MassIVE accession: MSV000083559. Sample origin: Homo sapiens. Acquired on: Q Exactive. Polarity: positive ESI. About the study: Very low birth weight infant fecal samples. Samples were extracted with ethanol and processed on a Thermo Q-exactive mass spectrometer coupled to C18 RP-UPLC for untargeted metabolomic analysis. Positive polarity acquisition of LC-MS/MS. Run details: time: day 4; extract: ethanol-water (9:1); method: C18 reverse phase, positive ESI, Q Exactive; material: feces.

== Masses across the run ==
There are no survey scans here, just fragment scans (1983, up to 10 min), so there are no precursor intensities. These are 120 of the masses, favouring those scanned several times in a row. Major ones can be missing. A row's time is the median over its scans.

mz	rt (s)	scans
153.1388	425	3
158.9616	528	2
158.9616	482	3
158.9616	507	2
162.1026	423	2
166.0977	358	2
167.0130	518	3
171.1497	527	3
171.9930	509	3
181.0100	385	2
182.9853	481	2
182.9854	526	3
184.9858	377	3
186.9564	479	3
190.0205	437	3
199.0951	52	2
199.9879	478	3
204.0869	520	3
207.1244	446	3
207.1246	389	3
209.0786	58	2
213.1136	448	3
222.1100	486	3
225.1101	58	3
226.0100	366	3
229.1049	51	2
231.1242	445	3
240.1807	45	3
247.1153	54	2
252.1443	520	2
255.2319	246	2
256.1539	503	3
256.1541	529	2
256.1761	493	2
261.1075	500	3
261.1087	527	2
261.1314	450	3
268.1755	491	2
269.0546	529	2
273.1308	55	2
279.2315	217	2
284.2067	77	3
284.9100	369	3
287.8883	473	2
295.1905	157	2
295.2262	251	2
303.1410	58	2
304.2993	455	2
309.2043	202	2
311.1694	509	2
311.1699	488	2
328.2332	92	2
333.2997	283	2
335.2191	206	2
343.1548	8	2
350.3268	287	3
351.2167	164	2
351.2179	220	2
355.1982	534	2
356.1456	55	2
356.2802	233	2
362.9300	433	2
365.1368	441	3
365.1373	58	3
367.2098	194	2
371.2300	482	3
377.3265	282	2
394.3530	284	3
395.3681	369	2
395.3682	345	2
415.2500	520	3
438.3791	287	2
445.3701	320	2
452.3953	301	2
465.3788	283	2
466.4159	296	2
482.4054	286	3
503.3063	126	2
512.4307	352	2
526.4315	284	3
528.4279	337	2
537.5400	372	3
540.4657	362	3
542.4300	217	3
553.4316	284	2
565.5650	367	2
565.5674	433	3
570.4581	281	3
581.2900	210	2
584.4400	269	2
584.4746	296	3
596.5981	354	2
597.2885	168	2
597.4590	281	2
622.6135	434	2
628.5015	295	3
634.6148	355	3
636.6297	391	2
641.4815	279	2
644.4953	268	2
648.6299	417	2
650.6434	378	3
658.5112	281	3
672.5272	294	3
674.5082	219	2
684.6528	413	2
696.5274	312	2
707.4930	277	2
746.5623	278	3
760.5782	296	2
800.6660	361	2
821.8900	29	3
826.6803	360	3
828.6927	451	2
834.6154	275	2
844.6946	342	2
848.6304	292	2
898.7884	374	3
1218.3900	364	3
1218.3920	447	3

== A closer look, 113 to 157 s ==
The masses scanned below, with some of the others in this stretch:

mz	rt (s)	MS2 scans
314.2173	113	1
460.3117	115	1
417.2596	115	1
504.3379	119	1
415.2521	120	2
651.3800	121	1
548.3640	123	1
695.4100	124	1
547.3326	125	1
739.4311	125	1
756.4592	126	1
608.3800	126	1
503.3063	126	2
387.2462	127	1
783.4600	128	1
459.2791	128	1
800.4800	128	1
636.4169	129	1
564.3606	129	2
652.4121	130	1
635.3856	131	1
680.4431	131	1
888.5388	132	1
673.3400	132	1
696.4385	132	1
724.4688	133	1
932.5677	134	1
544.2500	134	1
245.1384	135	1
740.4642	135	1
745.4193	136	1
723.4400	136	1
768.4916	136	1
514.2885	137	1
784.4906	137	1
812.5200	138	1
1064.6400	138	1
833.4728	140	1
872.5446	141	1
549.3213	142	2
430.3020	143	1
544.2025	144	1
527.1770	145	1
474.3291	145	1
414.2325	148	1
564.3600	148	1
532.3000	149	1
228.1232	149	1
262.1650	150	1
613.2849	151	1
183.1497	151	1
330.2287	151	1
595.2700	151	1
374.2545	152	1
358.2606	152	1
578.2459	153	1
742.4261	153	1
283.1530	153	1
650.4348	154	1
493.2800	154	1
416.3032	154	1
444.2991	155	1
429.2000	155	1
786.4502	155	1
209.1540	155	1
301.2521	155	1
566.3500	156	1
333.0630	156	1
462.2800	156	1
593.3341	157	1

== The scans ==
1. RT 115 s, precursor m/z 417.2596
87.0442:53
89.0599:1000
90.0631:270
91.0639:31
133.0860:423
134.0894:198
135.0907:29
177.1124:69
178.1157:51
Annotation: [M+H]+ of C18H38O10, probably Nonaethylene glycol, OCCOCCOCCOCCOCCOCCOCCOCCOCCO. What was isolated is the M+2 isotope of that ion. (p = 0.77)

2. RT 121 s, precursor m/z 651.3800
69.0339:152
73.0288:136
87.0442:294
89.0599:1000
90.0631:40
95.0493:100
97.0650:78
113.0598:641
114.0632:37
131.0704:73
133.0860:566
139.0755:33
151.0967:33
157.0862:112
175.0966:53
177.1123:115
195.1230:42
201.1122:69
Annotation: By mass alone: 89.0599 C4H9O2+, 87.0442 C4H7O2+, 73.0288 C3H5O2+.

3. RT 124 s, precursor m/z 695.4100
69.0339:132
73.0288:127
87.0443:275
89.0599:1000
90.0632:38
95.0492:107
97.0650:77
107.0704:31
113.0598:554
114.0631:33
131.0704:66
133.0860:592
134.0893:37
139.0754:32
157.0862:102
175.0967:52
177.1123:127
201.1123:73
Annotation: By mass alone: 89.0599 C4H9O2+, 87.0443 C4H7O2+, 73.0288 C3H5O2+.

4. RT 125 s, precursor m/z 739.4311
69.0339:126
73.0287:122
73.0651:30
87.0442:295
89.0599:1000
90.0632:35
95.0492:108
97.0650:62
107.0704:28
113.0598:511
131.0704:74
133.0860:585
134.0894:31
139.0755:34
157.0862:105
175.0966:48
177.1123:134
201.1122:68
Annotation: By mass alone: 89.0599 C4H9O2+, 87.0442 C4H7O2+, 73.0287 C3H5O2+. Tentative formulas, best first: C32H67O18+ 0.10.

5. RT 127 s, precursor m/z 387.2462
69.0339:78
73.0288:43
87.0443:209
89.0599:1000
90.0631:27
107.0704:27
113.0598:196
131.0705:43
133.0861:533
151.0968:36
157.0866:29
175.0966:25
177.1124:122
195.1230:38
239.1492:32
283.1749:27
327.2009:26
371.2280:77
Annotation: By mass alone: 89.0599 C4H9O2+, 87.0443 C4H7O2+.

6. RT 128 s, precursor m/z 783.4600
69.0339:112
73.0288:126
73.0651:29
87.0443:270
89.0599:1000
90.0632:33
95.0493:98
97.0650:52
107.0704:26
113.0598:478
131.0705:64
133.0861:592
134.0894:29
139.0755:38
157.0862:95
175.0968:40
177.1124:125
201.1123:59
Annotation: By mass alone: 89.0599 C4H9O2+, 87.0443 C4H7O2+, 73.0288 C3H5O2+.

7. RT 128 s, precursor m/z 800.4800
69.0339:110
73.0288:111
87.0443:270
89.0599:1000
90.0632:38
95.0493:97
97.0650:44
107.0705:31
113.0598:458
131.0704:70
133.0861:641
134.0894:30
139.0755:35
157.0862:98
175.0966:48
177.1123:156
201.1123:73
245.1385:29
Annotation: By mass alone: 89.0599 C4H9O2+, 87.0443 C4H7O2+, 73.0288 C3H5O2+.

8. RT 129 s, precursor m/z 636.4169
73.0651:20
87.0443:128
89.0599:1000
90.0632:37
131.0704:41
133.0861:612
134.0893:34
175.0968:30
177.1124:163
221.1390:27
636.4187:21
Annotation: Ion C28H62NO14+, likely [M+NH4]+ of C28H58O14; structure open. (p = 0.94). Likely class: Organooxygen compounds.
Fragment ions:
  87.0443 C4H7O2+
  89.0599 C4H9O2+
  131.0704 C6H11O3+
  177.1124 C8H17O4+
  636.4187 precursor
Candidates for C28H58O14 [M+NH4]+, with the chance of each:
  CCOCCOCCOCCOCCOCCOCCOCCOCCOCCOCCOCCOCCOCCO 0.19
  OCCOCCOCCOCCOCCOCCOCCCCOCCOCCOCCOCCOCCOCCO (in silico) 0.13
  something else 0.68

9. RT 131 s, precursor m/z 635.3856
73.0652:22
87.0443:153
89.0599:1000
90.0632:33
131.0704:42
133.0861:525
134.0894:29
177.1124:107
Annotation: [M+H]+ of C28H58O15, probably HO-PEG14-OH, OCCOCCOCCOCCOCCOCCOCCOCCOCCOCCOCCOCCOCCOCCO. (p = 0.83). Likely class: Organooxygen compounds.
Fragment ions:
  87.0443 C4H7O2+
  89.0599 C4H9O2+
  131.0704 C6H11O3+
  177.1124 C8H17O4+
Candidates for C28H58O15 [M+H]+, with the chance of each:
  HO-PEG14-OH, OCCOCCOCCOCCOCCOCCOCCOCCOCCOCCOCCOCCOCCOCCO 0.83
  something else 0.17

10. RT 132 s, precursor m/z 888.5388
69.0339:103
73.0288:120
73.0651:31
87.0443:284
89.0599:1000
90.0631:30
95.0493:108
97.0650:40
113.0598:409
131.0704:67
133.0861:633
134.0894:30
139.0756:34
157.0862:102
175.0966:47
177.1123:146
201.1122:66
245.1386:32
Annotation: By mass alone: 89.0599 C4H9O2+, 87.0443 C4H7O2+, 73.0288 C3H5O2+.

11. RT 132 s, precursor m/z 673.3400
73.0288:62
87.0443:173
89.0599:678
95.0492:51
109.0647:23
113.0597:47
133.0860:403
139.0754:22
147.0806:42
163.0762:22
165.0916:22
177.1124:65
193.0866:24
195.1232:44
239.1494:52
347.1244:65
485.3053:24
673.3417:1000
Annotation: Comes out with scan 9, and together they fit one molecule, C28H58O15, as [M+H]+ there and [M+K]+ here. [M+K]+ of C28H58O15, probably HO-PEG14-OH, OCCOCCOCCOCCOCCOCCOCCOCCOCCOCCOCCOCCOCCOCCO. (p = 0.74). Likely class: Organooxygen compounds. This ion alone may not settle the call.
Fragment ions:
  73.0288 C3H5O2+
  87.0443 C4H7O2+
  89.0599 C4H9O2+
  95.0492 C6H7O+
  113.0597 C6H9O2+
  147.0806 C10H11O+
  177.1124 C8H17O4+
  195.1232 C8H19O5+
  239.1494 C10H23O6+
  347.1244 C17H24KO5+
  673.3417 precursor

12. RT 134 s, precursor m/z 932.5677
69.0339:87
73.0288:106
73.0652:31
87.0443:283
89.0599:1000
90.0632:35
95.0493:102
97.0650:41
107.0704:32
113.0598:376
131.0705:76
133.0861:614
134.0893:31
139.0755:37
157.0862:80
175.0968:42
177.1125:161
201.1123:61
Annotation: By mass alone: 89.0599 C4H9O2+, 87.0443 C4H7O2+, 73.0288 C3H5O2+.

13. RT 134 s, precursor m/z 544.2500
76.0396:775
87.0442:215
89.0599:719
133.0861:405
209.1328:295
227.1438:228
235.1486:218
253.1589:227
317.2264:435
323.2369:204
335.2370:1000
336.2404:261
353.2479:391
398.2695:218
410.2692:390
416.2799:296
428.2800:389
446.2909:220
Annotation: By mass alone: 89.0599 C4H9O2+, 87.0442 C4H7O2+, 76.0396 C2H6NO2+.

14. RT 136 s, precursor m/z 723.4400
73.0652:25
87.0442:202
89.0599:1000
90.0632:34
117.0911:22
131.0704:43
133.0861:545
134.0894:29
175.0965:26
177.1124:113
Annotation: C32H66O17, seen as [M+H]+; assigned to HO-PEG16-OH, OCCOCCOCCOCCOCCOCCOCCOCCOCCOCCOCCOCCOCCOCCOCCOCCO. (p = 0.95). Likely class: Organooxygen compounds.
Fragment ions:
  87.0442 C4H7O2+
  89.0599 C4H9O2+
  131.0704 C6H11O3+
  177.1124 C8H17O4+
Candidates for C32H66O17 [M+H]+, with the chance of each:
  HO-PEG16-OH, OCCOCCOCCOCCOCCOCCOCCOCCOCCOCCOCCOCCOCCOCCOCCOCCO 0.95
  something else 0.05

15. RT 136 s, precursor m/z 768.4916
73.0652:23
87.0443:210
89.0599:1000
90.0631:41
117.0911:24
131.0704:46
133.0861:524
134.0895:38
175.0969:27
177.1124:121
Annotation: Ion C34H74NO17+, likely [M+NH4]+ of C34H70O17; structure open. (p = 0.83). Likely class: Organooxygen compounds.
Fragment ions:
  87.0443 C4H7O2+
  89.0599 C4H9O2+
  131.0704 C6H11O3+
  177.1124 C8H17O4+
Candidates for C34H70O17 [M+NH4]+, with the chance of each:
  CCOCCOCCOCCOCCOCCOCCOCCOCCOCCOCCOCCOCCOCCOCCOCCOCCO (in silico) 0.14
  something else 0.86

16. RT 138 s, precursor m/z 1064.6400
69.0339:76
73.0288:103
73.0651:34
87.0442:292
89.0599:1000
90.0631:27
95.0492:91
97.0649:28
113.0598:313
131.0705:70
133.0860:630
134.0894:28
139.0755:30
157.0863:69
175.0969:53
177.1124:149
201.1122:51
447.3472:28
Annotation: By mass alone: 89.0599 C4H9O2+, 87.0442 C4H7O2+, 73.0288 C3H5O2+.

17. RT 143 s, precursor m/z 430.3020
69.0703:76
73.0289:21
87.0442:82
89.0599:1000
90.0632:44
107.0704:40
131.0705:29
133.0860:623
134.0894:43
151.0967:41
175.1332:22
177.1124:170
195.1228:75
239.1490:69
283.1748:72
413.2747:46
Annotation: Ion C19H44NO9+, likely [M+NH4]+ of C19H40O9; structure open. (p = 0.96). Likely class: Organooxygen compounds.
Fragment ions:
  69.0703 C5H9+
  87.0442 C4H7O2+
  89.0599 C4H9O2+
  151.0967 C6H15O4+
  177.1124 C8H17O4+
  195.1228 C8H19O5+
  239.1490 C10H23O6+
  283.1748 C12H27O7+
  413.2747 C19H41O9+
Candidates for C19H40O9 [M+NH4]+, with the chance of each:
  CC(CO)OCC(C)OCC(C)OCCOCCOCCOCCOCCO (in silico) 0.15
  CCCOCCOCCOCCOCCOCCOCCOCCOCCO 0.07
  CC(C)OCCOCCOCCOCCOCCOCCOCCOCCO 0.04
  CC(O)COC(C)COC(C)COCCOCCOCCOCCOCCO (in silico) 0.03
  something else 0.71

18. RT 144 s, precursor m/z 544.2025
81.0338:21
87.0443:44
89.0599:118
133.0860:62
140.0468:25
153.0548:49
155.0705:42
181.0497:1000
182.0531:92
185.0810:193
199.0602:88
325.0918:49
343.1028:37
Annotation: [M+NH4]+ of C24H30O13; a weak lead is COc1cc(C(=O)OCC2OC(Oc3cc(OC)c(OC)c(OC)c3)C(O)C(O)C2O)cc(OC)c1O or something close to it. (p = 0.53). Likely class: Tannins.
Fragment ions:
  87.0443 C4H7O2+
  89.0599 C4H9O2+
  153.0548 C8H9O3+
  155.0705 C8H11O3+
  181.0497 C9H9O4+
  185.0810 C9H13O4+
  199.0602 C9H11O5+
  325.0918 C15H17O8+
Candidates for C24H30O13 [M+NH4]+, with the chance of each:
  COc1cc(C(=O)OCC2OC(Oc3cc(OC)c(OC)c(OC)c3)C(O)C(O)C2O)cc(OC)c1O 0.38
  something else 0.62

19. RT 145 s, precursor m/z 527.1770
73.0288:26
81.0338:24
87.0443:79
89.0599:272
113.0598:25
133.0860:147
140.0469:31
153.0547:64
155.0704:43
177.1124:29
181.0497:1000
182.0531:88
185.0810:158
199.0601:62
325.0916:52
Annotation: Appears at about the same time as scan 18, and together they fit one molecule, C24H30O13, as [M+NH4]+ there and [M+H]+ here. So this ion is probably C24H31O13+.
Fragment ions:
  87.0443 C4H7O2+
  89.0599 C4H9O2+
  153.0547 C8H9O3+
  155.0704 C8H11O3+
  181.0497 C9H9O4+
  185.0810 C9H13O4+
  199.0601 C9H11O5+
  325.0916 C15H17O8+
Candidates for C24H30O13 [M+H]+, with the chance of each:
  COc1cc(C(=O)OCC2OC(Oc3cc(OC)c(OC)c(OC)c3)C(O)C(O)C2O)cc(OC)c1O 0.10
  COc1cc(OC)c(OC2OC(COC(=O)c3cc(OC)c(O)c(OC)c3)C(O)C(O)C2O)c(OC)c1 (in silico) 0.04
  something else 0.86

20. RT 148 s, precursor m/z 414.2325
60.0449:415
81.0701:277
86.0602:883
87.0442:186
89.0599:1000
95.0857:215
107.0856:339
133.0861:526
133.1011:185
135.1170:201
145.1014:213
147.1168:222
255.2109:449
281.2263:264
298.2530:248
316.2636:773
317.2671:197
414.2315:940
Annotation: Ion formula probably C21H36NO5S+. (p = 0.70). Likely class: Steroids and steroid derivatives.
Fragment ions:
  60.0449 C2H6NO+
  81.0701 C6H9+
  86.0602 C4H8NO+
  87.0442 C4H7O2+
  95.0857 C7H11+
  107.0856 C8H11+
  135.1170 C10H15+
  145.1014 C11H13+
  147.1168 C11H15+
  255.2109 C19H27+
  316.2636 C21H34NO+
  414.2315 precursor

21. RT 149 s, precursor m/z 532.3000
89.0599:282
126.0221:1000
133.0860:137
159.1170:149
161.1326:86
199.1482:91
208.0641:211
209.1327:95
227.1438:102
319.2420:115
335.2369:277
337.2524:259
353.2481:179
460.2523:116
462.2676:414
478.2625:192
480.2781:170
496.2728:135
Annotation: By mass alone: 161.1326 C12H17+, 159.1170 C12H15+, 89.0599 C4H9O2+.

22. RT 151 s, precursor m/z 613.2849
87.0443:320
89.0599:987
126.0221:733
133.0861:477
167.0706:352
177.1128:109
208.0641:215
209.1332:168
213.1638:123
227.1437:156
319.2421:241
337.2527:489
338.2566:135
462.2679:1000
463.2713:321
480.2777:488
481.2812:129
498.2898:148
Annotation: [M+NH4]+ of C26H45NO10S2; a weak lead is 3-Sulfocholyltaurine, CC(CCC(=O)NCCS(=O)(=O)O)C1CCC2C3C(O)CC4CC(OS(=O)(=O)O)CCC4(C)C3CC(O)C12C or something close to it. (p = 0.50). Likely class: Steroids and steroid derivatives.
Fragment ions:
  87.0443 C4H7O2+
  89.0599 C4H9O2+
  126.0221 C2H8NO3S+
  167.0706 C9H11O3+
  177.1128 C8H17O4+
  208.0641 C7H14NO4S+
  213.1638 C16H21+
  227.1437 C16H19O+
  462.2679 C22H40NO9+
  480.2777 C22H42NO10+
  498.2898 C23H48NO6S2+
Candidates for C26H45NO10S2 [M+NH4]+, with the chance of each:
  3-Sulfocholyltaurine, CC(CCC(=O)NCCS(=O)(=O)O)C1CCC2C3C(O)CC4CC(OS(=O)(=O)O)CCC4(C)C3CC(O)C12C 0.10
  something else 0.90

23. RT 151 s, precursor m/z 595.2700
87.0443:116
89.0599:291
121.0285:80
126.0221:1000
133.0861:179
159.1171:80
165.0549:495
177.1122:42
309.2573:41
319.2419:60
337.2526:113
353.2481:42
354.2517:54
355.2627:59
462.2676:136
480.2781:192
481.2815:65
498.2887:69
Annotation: Ion formula probably C26H47N2O9S2+. This ion alone may not settle the call. (p = 0.79).
Fragment ions:
  87.0443 C4H7O2+
  89.0599 C4H9O2+
  121.0285 C7H5O2+
  126.0221 C2H8NO3S+
  159.1171 C12H15+
  165.0549 C9H9O3+
  177.1122 C8H17O4+
  309.2573 C23H33+
  355.2627 C24H35O2+
  462.2676 C22H40NO9+
  498.2887 C26H44NO6S+

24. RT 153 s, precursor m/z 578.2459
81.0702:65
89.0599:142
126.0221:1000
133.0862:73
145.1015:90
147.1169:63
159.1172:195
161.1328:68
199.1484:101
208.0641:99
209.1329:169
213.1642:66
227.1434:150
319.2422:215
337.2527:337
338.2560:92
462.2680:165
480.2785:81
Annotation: Comes out with scan 22, and together they fit one molecule, C26H45NO10S2, as [M+NH4]+ there and [M+H-H2O]+ here. That would make the ion C26H44NO9S2+.
Fragment ions:
  81.0702 C6H9+
  89.0599 C4H9O2+
  126.0221 C2H8NO3S+
  145.1015 C11H13+
  147.1169 C11H15+
  159.1172 C12H15+
  161.1328 C12H17+
  199.1484 C15H19+
  208.0641 C7H14NO4S+
  209.1329 C16H17+
  213.1642 C16H21+
  227.1434 C16H19O+
  319.2422 C24H31+
  337.2527 C24H33O+
  480.2785 C26H42NO5S+

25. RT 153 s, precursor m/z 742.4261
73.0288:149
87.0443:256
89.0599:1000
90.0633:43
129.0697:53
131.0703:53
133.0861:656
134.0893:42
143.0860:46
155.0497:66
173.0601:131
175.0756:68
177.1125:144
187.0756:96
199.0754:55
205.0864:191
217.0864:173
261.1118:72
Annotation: By mass alone: 129.0697 C10H9+, 89.0599 C4H9O2+, 87.0443 C4H7O2+, 73.0288 C3H5O2+.

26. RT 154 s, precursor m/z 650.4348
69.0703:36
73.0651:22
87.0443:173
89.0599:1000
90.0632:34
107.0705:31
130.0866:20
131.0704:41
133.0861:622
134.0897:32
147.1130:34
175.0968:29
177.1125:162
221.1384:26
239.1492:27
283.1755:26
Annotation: Ion C29H64NO14+, likely [M+NH4]+ of C29H60O14; structure open. (p = 0.90). Likely class: Organooxygen compounds.
Fragment ions:
  87.0443 C4H7O2+
  89.0599 C4H9O2+
  131.0704 C6H11O3+
  177.1125 C8H17O4+

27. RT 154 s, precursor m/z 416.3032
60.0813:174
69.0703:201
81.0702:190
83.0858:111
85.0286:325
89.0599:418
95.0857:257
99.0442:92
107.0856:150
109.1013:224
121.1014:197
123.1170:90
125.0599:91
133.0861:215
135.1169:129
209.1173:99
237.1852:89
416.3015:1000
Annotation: Ion C22H42NO6+, likely [M+H]+ of C22H41NO6; structure open. This scan alone may not settle the call. (p = 0.80).
Fragment ions:
  60.0813 C3H10N+
  69.0703 C5H9+
  81.0702 C6H9+
  83.0858 C6H11+
  85.0286 C4H5O2+
  95.0857 C7H11+
  99.0442 C5H7O2+
  107.0856 C8H11+
  109.1013 C8H13+
  121.1014 C9H13+
  123.1170 C9H15+
  125.0599 C7H9O2+
  135.1169 C10H15+
  209.1173 C12H17O3+
  237.1852 C15H25O2+
  416.3015 precursor

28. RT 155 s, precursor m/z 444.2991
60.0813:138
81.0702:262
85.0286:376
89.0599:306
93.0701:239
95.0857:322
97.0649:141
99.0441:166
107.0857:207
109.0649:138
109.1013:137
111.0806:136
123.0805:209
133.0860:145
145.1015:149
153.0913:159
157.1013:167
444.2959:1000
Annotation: Ion formula probably C23H42NO7+. This scan alone may not settle the call. (p = 0.66).
Fragment ions:
  60.0813 C3H10N+
  81.0702 C6H9+
  85.0286 C4H5O2+
  89.0599 C4H9O2+
  93.0701 C7H9+
  95.0857 C7H11+
  97.0649 C6H9O+
  99.0441 C5H7O2+
  107.0857 C8H11+
  109.0649 C7H9O+
  109.1013 C8H13+
  111.0806 C7H11O+
  123.0805 C8H11O+
  145.1015 C11H13+
  153.0913 C9H13O2+
  157.1013 C12H13+
  444.2959 precursor

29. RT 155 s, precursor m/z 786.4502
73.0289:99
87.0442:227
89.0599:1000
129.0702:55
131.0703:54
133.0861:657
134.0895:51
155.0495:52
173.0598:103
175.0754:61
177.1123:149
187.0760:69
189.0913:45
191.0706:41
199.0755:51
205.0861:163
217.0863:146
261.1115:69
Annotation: By mass alone: 129.0702 C10H9+, 89.0599 C4H9O2+, 87.0442 C4H7O2+, 73.0289 C3H5O2+.

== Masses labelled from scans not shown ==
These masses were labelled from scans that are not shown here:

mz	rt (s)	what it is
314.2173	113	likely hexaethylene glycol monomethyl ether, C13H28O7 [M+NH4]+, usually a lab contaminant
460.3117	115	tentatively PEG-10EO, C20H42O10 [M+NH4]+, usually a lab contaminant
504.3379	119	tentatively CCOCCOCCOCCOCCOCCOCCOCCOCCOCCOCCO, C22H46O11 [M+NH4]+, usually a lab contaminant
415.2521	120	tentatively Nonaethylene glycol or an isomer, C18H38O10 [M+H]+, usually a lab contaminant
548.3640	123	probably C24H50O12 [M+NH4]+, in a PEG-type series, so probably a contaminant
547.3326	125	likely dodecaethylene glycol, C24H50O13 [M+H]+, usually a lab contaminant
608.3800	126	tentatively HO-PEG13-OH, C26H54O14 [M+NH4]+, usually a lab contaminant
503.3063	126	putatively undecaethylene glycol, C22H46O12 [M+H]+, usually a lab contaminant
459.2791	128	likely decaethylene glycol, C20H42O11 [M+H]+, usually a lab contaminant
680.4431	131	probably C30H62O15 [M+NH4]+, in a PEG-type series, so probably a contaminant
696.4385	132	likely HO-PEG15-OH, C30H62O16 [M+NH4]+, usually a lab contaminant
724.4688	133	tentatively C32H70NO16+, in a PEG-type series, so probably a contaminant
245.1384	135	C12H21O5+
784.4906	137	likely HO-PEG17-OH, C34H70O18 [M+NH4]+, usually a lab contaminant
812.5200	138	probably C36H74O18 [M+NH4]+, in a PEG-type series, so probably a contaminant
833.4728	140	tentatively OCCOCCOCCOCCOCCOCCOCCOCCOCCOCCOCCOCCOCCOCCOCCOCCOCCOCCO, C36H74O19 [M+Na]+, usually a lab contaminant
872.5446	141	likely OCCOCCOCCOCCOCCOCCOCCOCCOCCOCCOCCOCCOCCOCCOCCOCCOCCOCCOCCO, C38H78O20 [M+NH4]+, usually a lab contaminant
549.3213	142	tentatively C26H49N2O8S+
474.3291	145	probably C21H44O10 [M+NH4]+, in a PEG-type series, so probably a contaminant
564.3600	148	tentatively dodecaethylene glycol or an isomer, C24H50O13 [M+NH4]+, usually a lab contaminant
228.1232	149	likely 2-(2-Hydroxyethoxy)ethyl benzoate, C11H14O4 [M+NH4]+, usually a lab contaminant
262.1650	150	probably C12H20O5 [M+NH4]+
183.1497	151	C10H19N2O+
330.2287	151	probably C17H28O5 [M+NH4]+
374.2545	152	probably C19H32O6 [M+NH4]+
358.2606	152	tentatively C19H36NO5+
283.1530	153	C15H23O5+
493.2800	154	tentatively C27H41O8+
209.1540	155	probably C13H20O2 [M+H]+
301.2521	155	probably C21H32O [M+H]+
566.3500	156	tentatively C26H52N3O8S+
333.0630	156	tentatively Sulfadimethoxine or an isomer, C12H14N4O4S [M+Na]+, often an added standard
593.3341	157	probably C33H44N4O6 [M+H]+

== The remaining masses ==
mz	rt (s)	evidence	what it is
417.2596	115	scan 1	perhaps an isotope peak of C18H39O10+
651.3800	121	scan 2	not assigned
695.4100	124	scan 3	not assigned
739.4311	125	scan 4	not assigned
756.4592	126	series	probably an ethoxylated polymer, in a series 44.026 Da apart in neutral mass
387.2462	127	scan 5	not assigned
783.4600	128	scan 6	not assigned
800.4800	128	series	probably an ethoxylated polymer, in a series 44.026 Da apart in neutral mass
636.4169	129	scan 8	probably C28H58O14 [M+NH4]+, in a PEG-type series, so probably a contaminant
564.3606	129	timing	probably [M+NH4]+ of the molecule that gives 547.3326 (likely dodecaethylene glycol), usually a lab contaminant
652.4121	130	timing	probably [M+NH4]+ of the molecule that gives 635.3856 (likely HO-PEG14-OH), usually a lab contaminant
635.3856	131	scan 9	likely HO-PEG14-OH, C28H58O15 [M+H]+, usually a lab contaminant
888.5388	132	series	probably an ethoxylated polymer, in a series 44.026 Da apart in neutral mass
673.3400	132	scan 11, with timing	probably [M+K]+ of the molecule that gives 635.3856 (likely HO-PEG14-OH), usually a lab contaminant
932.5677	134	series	probably an ethoxylated polymer, in a series 44.026 Da apart in neutral mass
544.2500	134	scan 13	not assigned
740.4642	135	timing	probably [M+NH4]+ of the molecule that gives 723.4400 (HO-PEG16-OH), usually a lab contaminant
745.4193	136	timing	probably [M+Na]+ of the molecule that gives 723.4400 (HO-PEG16-OH), usually a lab contaminant
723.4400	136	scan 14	HO-PEG16-OH, C32H66O17 [M+H]+, usually a lab contaminant
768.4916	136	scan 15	probably C34H70O17 [M+NH4]+, in a PEG-type series, so probably a contaminant
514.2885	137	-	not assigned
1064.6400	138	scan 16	not assigned
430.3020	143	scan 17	probably C19H40O9 [M+NH4]+, in a PEG-type series, so probably a contaminant
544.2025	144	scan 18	tentatively COc1cc(C(=O)OCC2OC(Oc3cc(OC)c(OC)c(OC)c3)C(O)C(O)C2O)cc(OC)c1O or an isomer, C24H30O13 [M+NH4]+
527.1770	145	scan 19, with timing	probably [M+H]+ of the molecule that gives 544.2025 (C24H30O13)
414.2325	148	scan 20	tentatively C21H36NO5S+
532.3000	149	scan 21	not assigned
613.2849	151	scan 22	tentatively 3-Sulfocholyltaurine or an isomer, C26H45NO10S2 [M+NH4]+
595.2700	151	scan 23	tentatively C26H47N2O9S2+
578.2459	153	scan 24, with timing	probably [M+H-H2O]+ of the molecule that gives 613.2849 (tentatively 3-Sulfocholyltaurine or an isomer)
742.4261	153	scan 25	not assigned
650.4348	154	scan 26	probably C29H60O14 [M+NH4]+, in a PEG-type series, so probably a contaminant
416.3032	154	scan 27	probably C22H41NO6 [M+H]+
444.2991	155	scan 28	tentatively C23H42NO7+
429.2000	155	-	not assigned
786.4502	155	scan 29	not assigned
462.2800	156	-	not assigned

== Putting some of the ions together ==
- At 125 s, 2 masses probably come from one molecule, likely dodecaethylene glycol (C24H50O13), usually a lab contaminant: 547.3326 [M+H]+ and 564.3606 [M+NH4]+.
- At 131 s, 3 masses probably come from one molecule, likely HO-PEG14-OH (C28H58O15), usually a lab contaminant: 635.3856 [M+H]+, 652.4121 [M+NH4]+ and 673.3400 [M+K]+.
- At 136 s, 3 masses probably come from one molecule, HO-PEG16-OH (C32H66O17), usually a lab contaminant: 723.4400 [M+H]+, 745.4193 [M+Na]+ and 740.4642 [M+NH4]+.
- At 144 s, 2 masses probably come from one molecule, tentatively COc1cc(C(=O)OCC2OC(Oc3cc(OC)c(OC)c(OC)c3)C(O)C(O)C2O)cc(OC)c1O or an isomer (C24H30O13): 544.2025 [M+NH4]+ and 527.1770 [M+H]+.
- At 151 s, 2 masses probably come from one molecule, tentatively 3-Sulfocholyltaurine or an isomer (C26H45NO10S2): 613.2849 [M+NH4]+ and 578.2459 [M+H-H2O]+.